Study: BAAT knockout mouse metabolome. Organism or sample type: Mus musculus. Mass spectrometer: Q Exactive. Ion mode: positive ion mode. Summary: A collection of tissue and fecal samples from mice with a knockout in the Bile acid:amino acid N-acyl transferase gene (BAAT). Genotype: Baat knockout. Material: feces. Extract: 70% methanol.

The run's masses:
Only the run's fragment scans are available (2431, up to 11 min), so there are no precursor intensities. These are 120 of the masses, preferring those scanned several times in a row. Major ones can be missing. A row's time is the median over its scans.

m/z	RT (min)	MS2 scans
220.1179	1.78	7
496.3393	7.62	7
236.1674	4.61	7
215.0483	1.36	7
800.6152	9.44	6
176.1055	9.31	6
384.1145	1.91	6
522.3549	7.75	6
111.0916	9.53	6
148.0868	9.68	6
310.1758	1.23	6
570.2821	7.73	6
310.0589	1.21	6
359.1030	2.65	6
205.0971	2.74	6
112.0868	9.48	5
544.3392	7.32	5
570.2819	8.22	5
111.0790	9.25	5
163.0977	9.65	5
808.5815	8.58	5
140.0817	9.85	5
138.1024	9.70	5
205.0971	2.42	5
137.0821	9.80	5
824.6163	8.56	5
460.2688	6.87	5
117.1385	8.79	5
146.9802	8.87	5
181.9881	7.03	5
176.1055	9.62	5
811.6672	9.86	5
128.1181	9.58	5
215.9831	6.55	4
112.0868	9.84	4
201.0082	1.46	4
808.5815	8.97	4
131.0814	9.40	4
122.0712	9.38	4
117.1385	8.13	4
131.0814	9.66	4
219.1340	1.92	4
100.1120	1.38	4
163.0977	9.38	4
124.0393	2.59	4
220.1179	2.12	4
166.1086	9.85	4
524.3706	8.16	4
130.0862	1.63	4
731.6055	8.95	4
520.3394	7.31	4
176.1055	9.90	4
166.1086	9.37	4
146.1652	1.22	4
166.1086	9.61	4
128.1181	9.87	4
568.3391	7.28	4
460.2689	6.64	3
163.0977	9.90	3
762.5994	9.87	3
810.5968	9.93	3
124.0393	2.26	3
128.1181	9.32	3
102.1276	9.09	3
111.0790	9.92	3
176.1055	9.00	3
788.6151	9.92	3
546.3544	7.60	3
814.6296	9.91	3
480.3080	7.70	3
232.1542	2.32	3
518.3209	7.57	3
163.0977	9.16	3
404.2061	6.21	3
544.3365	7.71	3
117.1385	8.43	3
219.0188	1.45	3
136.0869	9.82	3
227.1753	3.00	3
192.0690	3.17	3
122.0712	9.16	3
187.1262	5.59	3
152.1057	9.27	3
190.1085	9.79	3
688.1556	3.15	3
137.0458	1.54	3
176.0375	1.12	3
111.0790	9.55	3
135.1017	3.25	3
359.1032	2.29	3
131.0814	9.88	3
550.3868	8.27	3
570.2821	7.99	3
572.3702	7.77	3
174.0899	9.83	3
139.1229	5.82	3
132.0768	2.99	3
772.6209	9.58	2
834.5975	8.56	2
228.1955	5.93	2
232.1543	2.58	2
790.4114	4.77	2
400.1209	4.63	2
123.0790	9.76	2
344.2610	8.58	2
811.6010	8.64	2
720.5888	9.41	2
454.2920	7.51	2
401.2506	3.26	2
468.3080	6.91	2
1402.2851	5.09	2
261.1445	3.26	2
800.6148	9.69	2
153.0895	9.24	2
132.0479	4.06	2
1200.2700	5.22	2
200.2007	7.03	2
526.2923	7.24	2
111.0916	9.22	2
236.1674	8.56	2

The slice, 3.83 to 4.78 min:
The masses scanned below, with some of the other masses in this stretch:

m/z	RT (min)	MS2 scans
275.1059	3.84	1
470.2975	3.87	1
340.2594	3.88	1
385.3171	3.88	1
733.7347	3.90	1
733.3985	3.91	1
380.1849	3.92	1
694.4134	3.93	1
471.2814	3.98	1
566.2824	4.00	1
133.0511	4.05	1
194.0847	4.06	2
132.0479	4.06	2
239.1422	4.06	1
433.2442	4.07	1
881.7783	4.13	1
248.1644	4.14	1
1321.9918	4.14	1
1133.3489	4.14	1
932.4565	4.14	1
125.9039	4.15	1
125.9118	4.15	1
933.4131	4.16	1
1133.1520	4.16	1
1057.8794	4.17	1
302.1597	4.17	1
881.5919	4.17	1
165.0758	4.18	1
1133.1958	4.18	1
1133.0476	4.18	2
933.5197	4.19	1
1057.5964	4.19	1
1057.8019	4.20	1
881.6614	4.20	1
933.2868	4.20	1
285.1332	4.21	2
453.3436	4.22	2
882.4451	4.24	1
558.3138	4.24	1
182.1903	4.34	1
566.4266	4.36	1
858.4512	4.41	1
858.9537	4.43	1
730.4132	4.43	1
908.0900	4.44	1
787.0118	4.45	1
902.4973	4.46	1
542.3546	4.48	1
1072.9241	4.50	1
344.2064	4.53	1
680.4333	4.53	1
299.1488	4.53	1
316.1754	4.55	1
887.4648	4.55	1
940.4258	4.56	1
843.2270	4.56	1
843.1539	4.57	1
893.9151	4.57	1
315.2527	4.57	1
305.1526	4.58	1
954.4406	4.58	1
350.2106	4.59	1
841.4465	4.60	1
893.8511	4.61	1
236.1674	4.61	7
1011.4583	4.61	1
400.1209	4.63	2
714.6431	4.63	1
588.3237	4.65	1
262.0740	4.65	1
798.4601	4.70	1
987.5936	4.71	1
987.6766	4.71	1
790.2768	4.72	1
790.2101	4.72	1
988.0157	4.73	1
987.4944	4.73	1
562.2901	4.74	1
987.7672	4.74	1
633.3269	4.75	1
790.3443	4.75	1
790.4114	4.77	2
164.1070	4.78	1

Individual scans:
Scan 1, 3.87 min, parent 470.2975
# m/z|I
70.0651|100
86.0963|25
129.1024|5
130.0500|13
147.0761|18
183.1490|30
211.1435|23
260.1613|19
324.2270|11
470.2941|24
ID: Likely formula C22H39N5O6 ([M+H]+, ion C22H40N5O6+). Likely class: Polypeptides.
Peak formulas, by exact mass:
70.0651 C4H8N+
86.0963 C5H12N+
129.1024 C6H13N2O+
130.0500 C5H8NO3+
147.0761 C5H11N2O3+
183.1490 C10H19N2O+
211.1435 C11H19N2O2+
324.2270 C17H30N3O3+
470.2941 C22H40N5O6+ (precursor)

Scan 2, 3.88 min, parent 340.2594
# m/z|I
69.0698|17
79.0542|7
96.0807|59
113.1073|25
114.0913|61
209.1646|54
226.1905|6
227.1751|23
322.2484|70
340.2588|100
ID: Ion formula C18H34N3O3+; adduct and structure open. Likely class: Lactams.
Peak formulas, by exact mass:
69.0698 C5H9+
79.0542 C6H7+
96.0807 C6H10N+
113.1073 C6H13N2+
114.0913 C6H12NO+
209.1646 C12H21N2O+
226.1905 C12H24N3O+
227.1751 C12H23N2O2+
322.2484 C18H32N3O2+
340.2588 C18H34N3O3+ (precursor)

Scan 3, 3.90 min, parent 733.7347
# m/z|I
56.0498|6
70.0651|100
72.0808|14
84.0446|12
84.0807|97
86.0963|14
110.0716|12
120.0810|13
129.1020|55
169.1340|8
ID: By mass alone: 169.1340 C9H17N2O+, 129.1020 C6H13N2O+, 120.0810 C8H10N+, 110.0716 C5H8N3+, 86.0963 C5H12N+, 84.0807 C5H10N+, 84.0446 C4H6NO+, 72.0808 C4H10N+, 70.0651 C4H8N+, 56.0498 C3H6N+. Possible markers: 84.0807 (lysine or pipecolate immonium), 70.0651 (proline immonium). No confident formula. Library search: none.

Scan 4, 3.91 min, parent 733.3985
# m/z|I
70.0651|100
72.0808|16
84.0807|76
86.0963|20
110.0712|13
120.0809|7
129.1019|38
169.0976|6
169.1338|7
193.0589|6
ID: By mass alone: 169.1338 C9H17N2O+, 169.0976 C8H13N2O2+, 129.1019 C6H13N2O+, 120.0809 C8H10N+, 110.0712 C5H8N3+, 86.0963 C5H12N+, 84.0807 C5H10N+, 72.0808 C4H10N+, 70.0651 C4H8N+. Possible markers: 86.0963 (leucine or isoleucine immonium), 84.0807 (lysine or pipecolate immonium), 70.0651 (proline immonium). No confident formula. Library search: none.

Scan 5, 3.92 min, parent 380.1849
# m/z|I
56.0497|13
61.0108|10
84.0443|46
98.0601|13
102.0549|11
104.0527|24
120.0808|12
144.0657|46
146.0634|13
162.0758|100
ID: Ranked ion formulas (unconfirmed): C23H26NO4+, score 0.83. Under C23H26NO4+: peaks explained: 162.0758 C6H12NO4+, 144.0657 C6H10NO3+, 120.0808 C8H10N+, 102.0549 C4H8NO2+, 98.0601 C5H8NO+, 84.0443 C4H6NO+, 56.0497 C3H6N+. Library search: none.

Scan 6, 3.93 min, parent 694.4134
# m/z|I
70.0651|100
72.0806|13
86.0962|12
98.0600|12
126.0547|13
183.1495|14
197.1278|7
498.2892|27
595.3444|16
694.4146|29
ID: Ion formula probably C33H56N7O9+.
Peak formulas, by exact mass:
70.0651 C4H8N+
72.0806 C4H10N+
86.0962 C5H12N+
98.0600 C5H8NO+
126.0547 C6H8NO2+
183.1495 C10H19N2O+
197.1278 C10H17N2O2+
498.2892 C18H40N7O9+
595.3444 C28H47N6O8+
694.4146 C33H56N7O9+ (precursor)

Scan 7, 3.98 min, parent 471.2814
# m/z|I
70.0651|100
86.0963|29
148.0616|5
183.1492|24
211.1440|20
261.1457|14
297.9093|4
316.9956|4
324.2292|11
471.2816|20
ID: Likely formula C22H38N4O7 ([M+H]+, ion C22H39N4O7+).
Peak formulas, by exact mass:
70.0651 C4H8N+
86.0963 C5H12N+
183.1492 C10H19N2O+
211.1440 C11H19N2O2+
324.2292 C19H32O4+•
471.2816 C22H39N4O7+ (precursor)

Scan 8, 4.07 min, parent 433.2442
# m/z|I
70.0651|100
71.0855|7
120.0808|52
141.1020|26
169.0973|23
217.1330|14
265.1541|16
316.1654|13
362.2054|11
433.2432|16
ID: Likely formula C22H32N4O5 ([M+H]+, ion C22H33N4O5+). Likely class: Polypeptides.
Peak formulas, by exact mass:
70.0651 C4H8N+
71.0855 C5H11+
120.0808 C8H10N+
141.1020 C7H13N2O+
169.0973 C8H13N2O2+
217.1330 C13H17N2O+
265.1541 C14H21N2O3+
316.1654 C17H22N3O3+
433.2432 C22H33N4O5+ (precursor)
Possible structures for C22H32N4O5 [M+H]+ (probability):
CC(N)C(=O)N1CCCC1C(=O)NC(Cc1ccccc1)C(=O)NC(C(=O)O)C(C)C (in silico) 22%
none of these 78%

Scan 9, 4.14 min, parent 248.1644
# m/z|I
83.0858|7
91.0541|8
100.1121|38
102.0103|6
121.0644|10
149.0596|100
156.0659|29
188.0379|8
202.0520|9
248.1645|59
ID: Likely formula C15H21NO2 ([M+H]+, ion C15H22NO2+). Likely class: Organooxygen compounds.
Peak formulas, by exact mass:
83.0858 C6H11+
91.0541 C7H7+
100.1121 C6H14N+
121.0644 C8H9O+
149.0596 C9H9O2+
248.1645 C15H22NO2+ (precursor)

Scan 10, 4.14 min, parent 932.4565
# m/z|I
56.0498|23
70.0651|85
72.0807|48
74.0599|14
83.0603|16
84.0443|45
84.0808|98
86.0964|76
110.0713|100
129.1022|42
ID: By mass alone: 129.1022 C6H13N2O+, 110.0713 C5H8N3+, 86.0964 C5H12N+, 84.0808 C5H10N+, 84.0443 C4H6NO+, 83.0603 C4H7N2+, 74.0599 C3H8NO+, 72.0807 C4H10N+, 70.0651 C4H8N+, 56.0498 C3H6N+. Possible markers: 110.0713 (histidine immonium), 86.0964 (leucine or isoleucine immonium), 84.0808 (lysine or pipecolate immonium). No confident formula. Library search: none.

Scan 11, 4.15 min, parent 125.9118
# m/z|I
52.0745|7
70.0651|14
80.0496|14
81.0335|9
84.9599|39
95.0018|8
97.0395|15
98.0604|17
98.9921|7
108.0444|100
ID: No confident formula. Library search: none.

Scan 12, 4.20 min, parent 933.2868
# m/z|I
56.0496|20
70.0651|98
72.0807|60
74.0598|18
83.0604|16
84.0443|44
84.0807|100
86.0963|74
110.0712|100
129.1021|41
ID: By mass alone: 129.1021 C6H13N2O+, 110.0712 C5H8N3+, 86.0963 C5H12N+, 84.0807 C5H10N+, 84.0443 C4H6NO+, 83.0604 C4H7N2+, 74.0598 C3H8NO+, 72.0807 C4H10N+, 70.0651 C4H8N+, 56.0496 C3H6N+. Possible markers: 110.0712 (histidine immonium), 86.0963 (leucine or isoleucine immonium), 84.0807 (lysine or pipecolate immonium). No confident formula. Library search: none.

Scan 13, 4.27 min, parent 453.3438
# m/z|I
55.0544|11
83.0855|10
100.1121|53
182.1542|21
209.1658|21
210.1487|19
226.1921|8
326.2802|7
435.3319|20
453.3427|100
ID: Ion formula C24H45N4O4+; adduct and structure open. Likely class: Lactams.
Peak formulas, by exact mass:
55.0544 C4H7+
83.0855 C6H11+
100.1121 C6H14N+
182.1542 C11H20NO+
210.1487 C12H20NO2+
226.1921 C12H24N3O+
326.2802 C18H36N3O2+
435.3319 C24H43N4O3+
453.3427 C24H45N4O4+ (precursor)

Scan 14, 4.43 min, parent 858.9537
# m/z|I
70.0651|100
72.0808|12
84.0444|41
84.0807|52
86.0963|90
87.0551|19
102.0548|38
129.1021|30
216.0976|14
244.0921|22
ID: By mass alone: 129.1021 C6H13N2O+, 102.0548 C4H8NO2+, 87.0551 C3H7N2O+, 86.0963 C5H12N+, 84.0807 C5H10N+, 84.0444 C4H6NO+, 72.0808 C4H10N+, 70.0651 C4H8N+. Possible markers: 86.0963 (leucine or isoleucine immonium), 84.0807 (lysine or pipecolate immonium), 84.0444 (glutamate or glutamine fragment). No confident formula. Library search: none.

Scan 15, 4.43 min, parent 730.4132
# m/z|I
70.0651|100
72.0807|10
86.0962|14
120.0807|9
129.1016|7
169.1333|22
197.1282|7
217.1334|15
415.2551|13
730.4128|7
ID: Likely formula C36H55N7O9 ([M+H]+, ion C36H56N7O9+).
Peak formulas, by exact mass:
70.0651 C4H8N+
72.0807 C4H10N+
86.0962 C5H12N+
120.0807 C8H10N+
129.1016 C6H13N2O+
169.1333 C9H17N2O+
197.1282 C10H17N2O2+
217.1334 C13H17N2O+
415.2551 C19H35N4O6+
730.4128 C36H56N7O9+ (precursor)

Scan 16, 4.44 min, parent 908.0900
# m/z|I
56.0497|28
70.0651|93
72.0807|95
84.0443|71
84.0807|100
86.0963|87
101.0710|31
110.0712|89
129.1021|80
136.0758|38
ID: By mass alone: 136.0758 C8H10NO+, 129.1021 C6H13N2O+, 110.0712 C5H8N3+, 101.0710 C4H9N2O+, 86.0963 C5H12N+, 84.0807 C5H10N+, 84.0443 C4H6NO+, 72.0807 C4H10N+, 70.0651 C4H8N+, 56.0497 C3H6N+. Possible markers: 136.0758 (tyrosine immonium), 110.0712 (histidine immonium), 86.0963 (leucine or isoleucine immonium). No confident formula. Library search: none.

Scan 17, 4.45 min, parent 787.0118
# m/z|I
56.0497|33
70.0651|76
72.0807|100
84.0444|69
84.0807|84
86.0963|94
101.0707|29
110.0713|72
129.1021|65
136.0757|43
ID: By mass alone: 136.0757 C8H10NO+, 129.1021 C6H13N2O+, 110.0713 C5H8N3+, 101.0707 C4H9N2O+, 86.0963 C5H12N+, 84.0807 C5H10N+, 84.0444 C4H6NO+, 72.0807 C4H10N+, 70.0651 C4H8N+, 56.0497 C3H6N+. Possible markers: 136.0757 (tyrosine immonium), 110.0713 (histidine immonium), 84.0807 (lysine or pipecolate immonium). No confident formula. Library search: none.

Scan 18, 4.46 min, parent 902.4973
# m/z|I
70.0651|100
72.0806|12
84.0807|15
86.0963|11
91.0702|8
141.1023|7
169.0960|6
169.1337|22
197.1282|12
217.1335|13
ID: By mass alone: 169.1337 C9H17N2O+, 141.1023 C7H13N2O+, 86.0963 C5H12N+, 84.0807 C5H10N+, 72.0806 C4H10N+, 70.0651 C4H8N+. Possible markers: 70.0651 (proline immonium). No confident formula. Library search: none.

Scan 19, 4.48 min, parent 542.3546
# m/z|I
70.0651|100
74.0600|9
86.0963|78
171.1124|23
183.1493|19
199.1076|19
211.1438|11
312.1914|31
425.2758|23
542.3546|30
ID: Likely formula C26H47N5O7 ([M+H]+, ion C26H48N5O7+). Likely class: Polypeptides.
Peak formulas, by exact mass:
70.0651 C4H8N+
74.0600 C3H8NO+
86.0963 C5H12N+
171.1124 C8H15N2O2+
183.1493 C10H19N2O+
199.1076 C9H15N2O3+
211.1438 C11H19N2O2+
312.1914 C15H26N3O4+
425.2758 C21H37N4O5+
542.3546 C26H48N5O7+ (precursor)

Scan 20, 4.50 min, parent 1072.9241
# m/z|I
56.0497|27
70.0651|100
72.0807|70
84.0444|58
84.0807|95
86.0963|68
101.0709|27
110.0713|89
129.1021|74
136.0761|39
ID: By mass alone: 136.0761 C8H10NO+, 129.1021 C6H13N2O+, 110.0713 C5H8N3+, 101.0709 C4H9N2O+, 86.0963 C5H12N+, 84.0807 C5H10N+, 84.0444 C4H6NO+, 72.0807 C4H10N+, 70.0651 C4H8N+, 56.0497 C3H6N+. Possible markers: 136.0761 (tyrosine immonium), 110.0713 (histidine immonium), 86.0963 (leucine or isoleucine immonium). No confident formula. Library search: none.

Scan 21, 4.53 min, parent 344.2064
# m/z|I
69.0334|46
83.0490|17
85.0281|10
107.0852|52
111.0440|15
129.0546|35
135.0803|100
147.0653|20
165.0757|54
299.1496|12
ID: Ion formula probably C17H30NO6+.
Peak formulas, by exact mass:
69.0334 C4H5O+
83.0490 C5H7O+
85.0281 C4H5O2+
107.0852 C8H11+
111.0440 C6H7O2+
129.0546 C6H9O3+
135.0803 C9H11O+
147.0653 C6H11O4+
165.0757 C6H13O5+
299.1496 C15H23O6+

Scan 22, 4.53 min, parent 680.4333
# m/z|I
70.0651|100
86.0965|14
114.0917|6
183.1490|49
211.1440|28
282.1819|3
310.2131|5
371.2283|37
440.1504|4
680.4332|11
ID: Likely formula C33H57N7O8 ([M+H]+, ion C33H58N7O8+). Likely class: Polypeptides.
Peak formulas, by exact mass:
70.0651 C4H8N+
86.0965 C5H12N+
114.0917 C6H12NO+
183.1490 C10H19N2O+
211.1440 C11H19N2O2+
310.2131 C16H28N3O3+
371.2283 C17H31N4O5+
680.4332 C33H58N7O8+ (precursor)

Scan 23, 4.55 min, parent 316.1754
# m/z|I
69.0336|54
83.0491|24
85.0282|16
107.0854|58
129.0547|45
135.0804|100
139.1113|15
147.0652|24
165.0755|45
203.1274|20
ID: Ion formula C15H26NO6+; adduct and structure open.
Peak formulas, by exact mass:
69.0336 C4H5O+
83.0491 C5H7O+
85.0282 C4H5O2+
107.0854 C8H11+
129.0547 C6H9O3+
135.0804 C9H11O+
139.1113 C9H15O+
147.0652 C6H11O4+
165.0755 C6H13O5+
203.1274 C10H19O4+

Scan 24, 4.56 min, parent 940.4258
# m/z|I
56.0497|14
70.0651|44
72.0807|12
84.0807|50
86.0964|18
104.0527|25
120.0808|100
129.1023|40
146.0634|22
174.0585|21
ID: By mass alone: 129.1023 C6H13N2O+, 120.0808 C8H10N+, 86.0964 C5H12N+, 84.0807 C5H10N+, 72.0807 C4H10N+, 70.0651 C4H8N+, 56.0497 C3H6N+. Possible markers: 120.0808 (phenylalanine immonium), 86.0964 (leucine or isoleucine immonium), 84.0807 (lysine or pipecolate immonium). No confident formula. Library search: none.

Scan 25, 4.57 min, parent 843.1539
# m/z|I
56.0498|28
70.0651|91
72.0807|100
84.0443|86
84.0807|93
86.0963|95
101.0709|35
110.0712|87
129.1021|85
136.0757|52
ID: By mass alone: 136.0757 C8H10NO+, 129.1021 C6H13N2O+, 110.0712 C5H8N3+, 101.0709 C4H9N2O+, 86.0963 C5H12N+, 84.0807 C5H10N+, 84.0443 C4H6NO+, 72.0807 C4H10N+, 70.0651 C4H8N+, 56.0498 C3H6N+. Possible markers: 136.0757 (tyrosine immonium), 110.0712 (histidine immonium), 86.0963 (leucine or isoleucine immonium). No confident formula. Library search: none.

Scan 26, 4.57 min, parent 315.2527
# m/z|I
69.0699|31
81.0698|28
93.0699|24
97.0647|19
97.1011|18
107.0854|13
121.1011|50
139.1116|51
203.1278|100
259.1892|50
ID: Putatively Dibutyl sebacate (C18H34O4, [M+H]+): CCCCOC(=O)CCCCCCCCC(=O)OCCCC. (Fatty Acyls).
Peak formulas, by exact mass:
69.0699 C5H9+
81.0698 C6H9+
93.0699 C7H9+
97.0647 C6H9O+
97.1011 C7H13+
107.0854 C8H11+
121.1011 C9H13+
139.1116 C9H15O+
203.1278 C10H19O4+
259.1892 C14H27O4+

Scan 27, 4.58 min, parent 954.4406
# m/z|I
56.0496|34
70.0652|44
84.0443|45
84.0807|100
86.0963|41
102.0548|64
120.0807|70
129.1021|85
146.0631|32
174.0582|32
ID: By mass alone: 129.1021 C6H13N2O+, 120.0807 C8H10N+, 102.0548 C4H8NO2+, 86.0963 C5H12N+, 84.0807 C5H10N+, 84.0443 C4H6NO+, 70.0652 C4H8N+, 56.0496 C3H6N+. Possible markers: 120.0807 (phenylalanine immonium), 86.0963 (leucine or isoleucine immonium), 84.0807 (lysine or pipecolate immonium). No confident formula. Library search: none.

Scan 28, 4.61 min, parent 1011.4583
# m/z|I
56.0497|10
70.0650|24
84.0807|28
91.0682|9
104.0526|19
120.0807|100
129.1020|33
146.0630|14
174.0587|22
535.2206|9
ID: By mass alone: 129.1020 C6H13N2O+, 120.0807 C8H10N+, 84.0807 C5H10N+, 70.0650 C4H8N+, 56.0497 C3H6N+. Possible markers: 120.0807 (phenylalanine immonium), 84.0807 (lysine or pipecolate immonium), 70.0650 (proline immonium). No confident formula. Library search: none.

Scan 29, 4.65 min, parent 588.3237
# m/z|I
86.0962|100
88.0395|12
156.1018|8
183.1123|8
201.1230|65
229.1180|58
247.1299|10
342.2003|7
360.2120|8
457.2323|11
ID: Likely formula C26H45N5O10 ([M+H]+, ion C26H46N5O10+).
Peak formulas, by exact mass:
86.0962 C5H12N+
88.0395 C3H6NO2+
156.1018 C8H14NO2+
183.1123 C9H15N2O2+
201.1230 C9H17N2O3+
229.1180 C10H17N2O4+
360.2120 C16H30N3O6+
457.2323 C25H33N2O6+
Possible structures for C26H45N5O10 [M+H]+ (probability):
CC(C)CC(NC(=O)C(CC(=O)O)NC(=O)C(CC(C)C)NC(=O)C(CC(C)C)NC(=O)C(N)CC(=O)O)C(=O)O (in silico) 10%
none of these 90%

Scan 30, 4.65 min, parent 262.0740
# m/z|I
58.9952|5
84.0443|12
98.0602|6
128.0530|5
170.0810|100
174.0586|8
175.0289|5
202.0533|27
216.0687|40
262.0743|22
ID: Ion formula probably C10H16NO5S+.
Peak formulas, by exact mass:
58.9952 C2H3S+
84.0443 C4H6NO+
98.0602 C5H8NO+
128.0530 C6H10NS+
170.0810 C8H12NO3+
174.0586 C7H12NO2S+
202.0533 C8H12NO3S+
216.0687 C9H14NO3S+
262.0743 C10H16NO5S+ (precursor)

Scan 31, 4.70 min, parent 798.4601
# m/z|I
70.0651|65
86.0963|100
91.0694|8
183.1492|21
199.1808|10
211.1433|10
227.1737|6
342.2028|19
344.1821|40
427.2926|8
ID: By mass alone: 86.0963 C5H12N+, 70.0651 C4H8N+. Possible markers: 86.0963 (leucine or isoleucine immonium), 70.0651 (proline immonium). No confident formula. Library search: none.

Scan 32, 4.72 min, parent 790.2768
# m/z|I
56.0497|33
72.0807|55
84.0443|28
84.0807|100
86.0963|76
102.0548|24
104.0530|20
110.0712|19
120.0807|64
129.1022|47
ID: By mass alone: 129.1022 C6H13N2O+, 120.0807 C8H10N+, 110.0712 C5H8N3+, 102.0548 C4H8NO2+, 86.0963 C5H12N+, 84.0807 C5H10N+, 84.0443 C4H6NO+, 72.0807 C4H10N+, 56.0497 C3H6N+. Possible markers: 120.0807 (phenylalanine immonium), 110.0712 (histidine immonium), 86.0963 (leucine or isoleucine immonium). No confident formula. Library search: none.

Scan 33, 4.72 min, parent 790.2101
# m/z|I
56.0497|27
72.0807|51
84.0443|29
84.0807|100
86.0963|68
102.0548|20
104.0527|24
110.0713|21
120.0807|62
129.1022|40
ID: By mass alone: 129.1022 C6H13N2O+, 120.0807 C8H10N+, 110.0713 C5H8N3+, 102.0548 C4H8NO2+, 86.0963 C5H12N+, 84.0807 C5H10N+, 84.0443 C4H6NO+, 72.0807 C4H10N+, 56.0497 C3H6N+. Possible markers: 120.0807 (phenylalanine immonium), 110.0713 (histidine immonium), 86.0963 (leucine or isoleucine immonium). No confident formula. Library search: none.

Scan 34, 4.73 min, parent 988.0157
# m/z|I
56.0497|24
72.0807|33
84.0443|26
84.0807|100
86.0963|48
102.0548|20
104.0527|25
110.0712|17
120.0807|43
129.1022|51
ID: By mass alone: 129.1022 C6H13N2O+, 120.0807 C8H10N+, 110.0712 C5H8N3+, 102.0548 C4H8NO2+, 86.0963 C5H12N+, 84.0807 C5H10N+, 84.0443 C4H6NO+, 72.0807 C4H10N+, 56.0497 C3H6N+. Possible markers: 120.0807 (phenylalanine immonium), 110.0712 (histidine immonium), 86.0963 (leucine or isoleucine immonium). No confident formula. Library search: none.

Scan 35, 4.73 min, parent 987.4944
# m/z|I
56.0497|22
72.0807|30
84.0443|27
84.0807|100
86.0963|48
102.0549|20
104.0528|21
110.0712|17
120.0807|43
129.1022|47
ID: By mass alone: 129.1022 C6H13N2O+, 120.0807 C8H10N+, 110.0712 C5H8N3+, 102.0549 C4H8NO2+, 86.0963 C5H12N+, 84.0807 C5H10N+, 84.0443 C4H6NO+, 72.0807 C4H10N+, 56.0497 C3H6N+. Possible markers: 120.0807 (phenylalanine immonium), 110.0712 (histidine immonium), 86.0963 (leucine or isoleucine immonium). No confident formula. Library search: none.

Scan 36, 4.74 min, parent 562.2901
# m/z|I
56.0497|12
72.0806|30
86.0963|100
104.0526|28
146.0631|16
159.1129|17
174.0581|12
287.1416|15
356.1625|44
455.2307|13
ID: Likely formula C24H43N5O8S ([M+H]+, ion C24H44N5O8S+).
Peak formulas, by exact mass:
56.0497 C3H6N+
72.0806 C4H10N+
86.0963 C5H12N+
104.0526 C4H10NS+
146.0631 C6H12NOS+
159.1129 C7H15N2O2+
174.0581 C7H12NO2S+
287.1416 C13H23N2O3S+
356.1625 C16H26N3O4S+
455.2307 C21H35N4O5S+
Possible structures for C24H43N5O8S [M+H]+ (probability):
CSCCC(NC(C)=O)C(=O)NC(CC(C)C)C(=O)NC(CO)C(=O)NC(C(=O)NC(C)C(=O)O)C(C)C (in silico) 16%
none of these 84%

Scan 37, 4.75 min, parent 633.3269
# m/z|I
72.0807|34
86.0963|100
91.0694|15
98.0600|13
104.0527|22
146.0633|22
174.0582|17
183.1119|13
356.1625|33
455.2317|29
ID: Likely formula C27H48N6O9S ([M+H]+, ion C27H49N6O9S+). Likely class: Carboxylic acids and derivatives.
Peak formulas, by exact mass:
72.0807 C4H10N+
86.0963 C5H12N+
98.0600 C5H8NO+
104.0527 C4H10NS+
146.0633 C6H12NOS+
174.0582 C7H12NO2S+
183.1119 C9H15N2O2+
356.1625 C16H26N3O4S+
Possible structures for C27H48N6O9S [M+H]+ (probability):
CSCCC(NC(C)=O)C(=O)NC(CC(C)C)C(=O)NC(CO)C(=O)NC(C(=O)NC(C)C(=O)NC(C)C(=O)O)C(C)C (in silico) 11%
none of these 89%

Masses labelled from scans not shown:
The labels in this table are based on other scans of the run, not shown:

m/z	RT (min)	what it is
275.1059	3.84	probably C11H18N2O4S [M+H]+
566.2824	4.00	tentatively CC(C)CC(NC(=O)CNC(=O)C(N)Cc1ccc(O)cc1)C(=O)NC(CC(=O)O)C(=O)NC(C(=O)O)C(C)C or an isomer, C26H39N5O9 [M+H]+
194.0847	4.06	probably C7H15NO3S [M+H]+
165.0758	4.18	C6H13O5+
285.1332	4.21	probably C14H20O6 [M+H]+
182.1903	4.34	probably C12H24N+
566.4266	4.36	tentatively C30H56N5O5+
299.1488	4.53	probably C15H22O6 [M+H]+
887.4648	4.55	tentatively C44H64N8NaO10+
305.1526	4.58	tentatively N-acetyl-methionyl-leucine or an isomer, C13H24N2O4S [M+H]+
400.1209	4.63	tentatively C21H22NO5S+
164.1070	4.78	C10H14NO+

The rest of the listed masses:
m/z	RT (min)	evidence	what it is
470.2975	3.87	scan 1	probably C22H39N5O6 [M+H]+
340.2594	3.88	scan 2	C18H34N3O3+
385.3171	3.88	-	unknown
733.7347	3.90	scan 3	unknown
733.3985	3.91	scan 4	unknown
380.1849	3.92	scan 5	unknown
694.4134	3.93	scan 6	tentatively C33H56N7O9+
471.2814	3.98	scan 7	probably C22H38N4O7 [M+H]+
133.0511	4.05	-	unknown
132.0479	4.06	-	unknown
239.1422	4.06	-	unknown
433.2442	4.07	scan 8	probably C22H32N4O5 [M+H]+
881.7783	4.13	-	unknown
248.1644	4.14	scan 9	probably C15H21NO2 [M+H]+
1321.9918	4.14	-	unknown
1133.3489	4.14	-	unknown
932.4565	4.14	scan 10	unknown
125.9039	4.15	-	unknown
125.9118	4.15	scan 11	unknown
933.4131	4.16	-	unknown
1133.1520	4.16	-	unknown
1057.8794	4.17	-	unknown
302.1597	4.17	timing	probably [M+NH4]+ of the molecule that gives 285.1332 (C14H20O6)
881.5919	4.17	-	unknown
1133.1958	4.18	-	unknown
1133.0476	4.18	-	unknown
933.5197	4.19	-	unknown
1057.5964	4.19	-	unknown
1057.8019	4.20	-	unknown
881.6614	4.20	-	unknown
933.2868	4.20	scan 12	unknown
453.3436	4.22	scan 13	C24H45N4O4+
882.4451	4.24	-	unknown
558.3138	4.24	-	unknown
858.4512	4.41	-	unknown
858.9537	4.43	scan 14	unknown
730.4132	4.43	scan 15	probably C36H55N7O9 [M+H]+
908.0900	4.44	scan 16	unknown
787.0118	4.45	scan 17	unknown
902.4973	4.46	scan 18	unknown
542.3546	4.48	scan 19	probably C26H47N5O7 [M+H]+
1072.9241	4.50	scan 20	unknown
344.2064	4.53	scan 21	tentatively C17H30NO6+
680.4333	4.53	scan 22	probably C33H57N7O8 [M+H]+
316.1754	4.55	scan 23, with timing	probably [M+NH4]+ of the molecule that gives 299.1488 (C15H22O6)
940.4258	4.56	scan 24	unknown
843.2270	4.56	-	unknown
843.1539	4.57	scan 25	unknown
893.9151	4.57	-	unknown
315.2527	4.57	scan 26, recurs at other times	putatively Dibutyl sebacate, C18H34O4 [M+H]+, usually a lab contaminant (perhaps background, or a peak's tail)
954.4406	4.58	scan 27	unknown
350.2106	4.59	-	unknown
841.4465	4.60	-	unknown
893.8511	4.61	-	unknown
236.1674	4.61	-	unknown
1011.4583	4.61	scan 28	unknown
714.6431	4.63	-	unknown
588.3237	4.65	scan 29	probably C26H45N5O10 [M+H]+
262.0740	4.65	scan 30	tentatively C10H16NO5S+
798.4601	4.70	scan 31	unknown
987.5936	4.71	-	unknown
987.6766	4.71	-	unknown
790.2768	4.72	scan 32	unknown
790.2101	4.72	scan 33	unknown
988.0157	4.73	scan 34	unknown
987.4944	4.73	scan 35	unknown
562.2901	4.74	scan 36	probably C24H43N5O8S [M+H]+
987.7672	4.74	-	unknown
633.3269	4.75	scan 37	probably C27H48N6O9S [M+H]+
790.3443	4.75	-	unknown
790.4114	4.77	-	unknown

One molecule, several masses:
- At 4.21 min, 2 masses probably come from one molecule, C14H20O6: 285.1332 [M+H]+ and 302.1597 [M+NH4]+.
- At 4.53 min, 2 masses probably come from one molecule, C15H22O6: 299.1488 [M+H]+ and 316.1754 [M+NH4]+.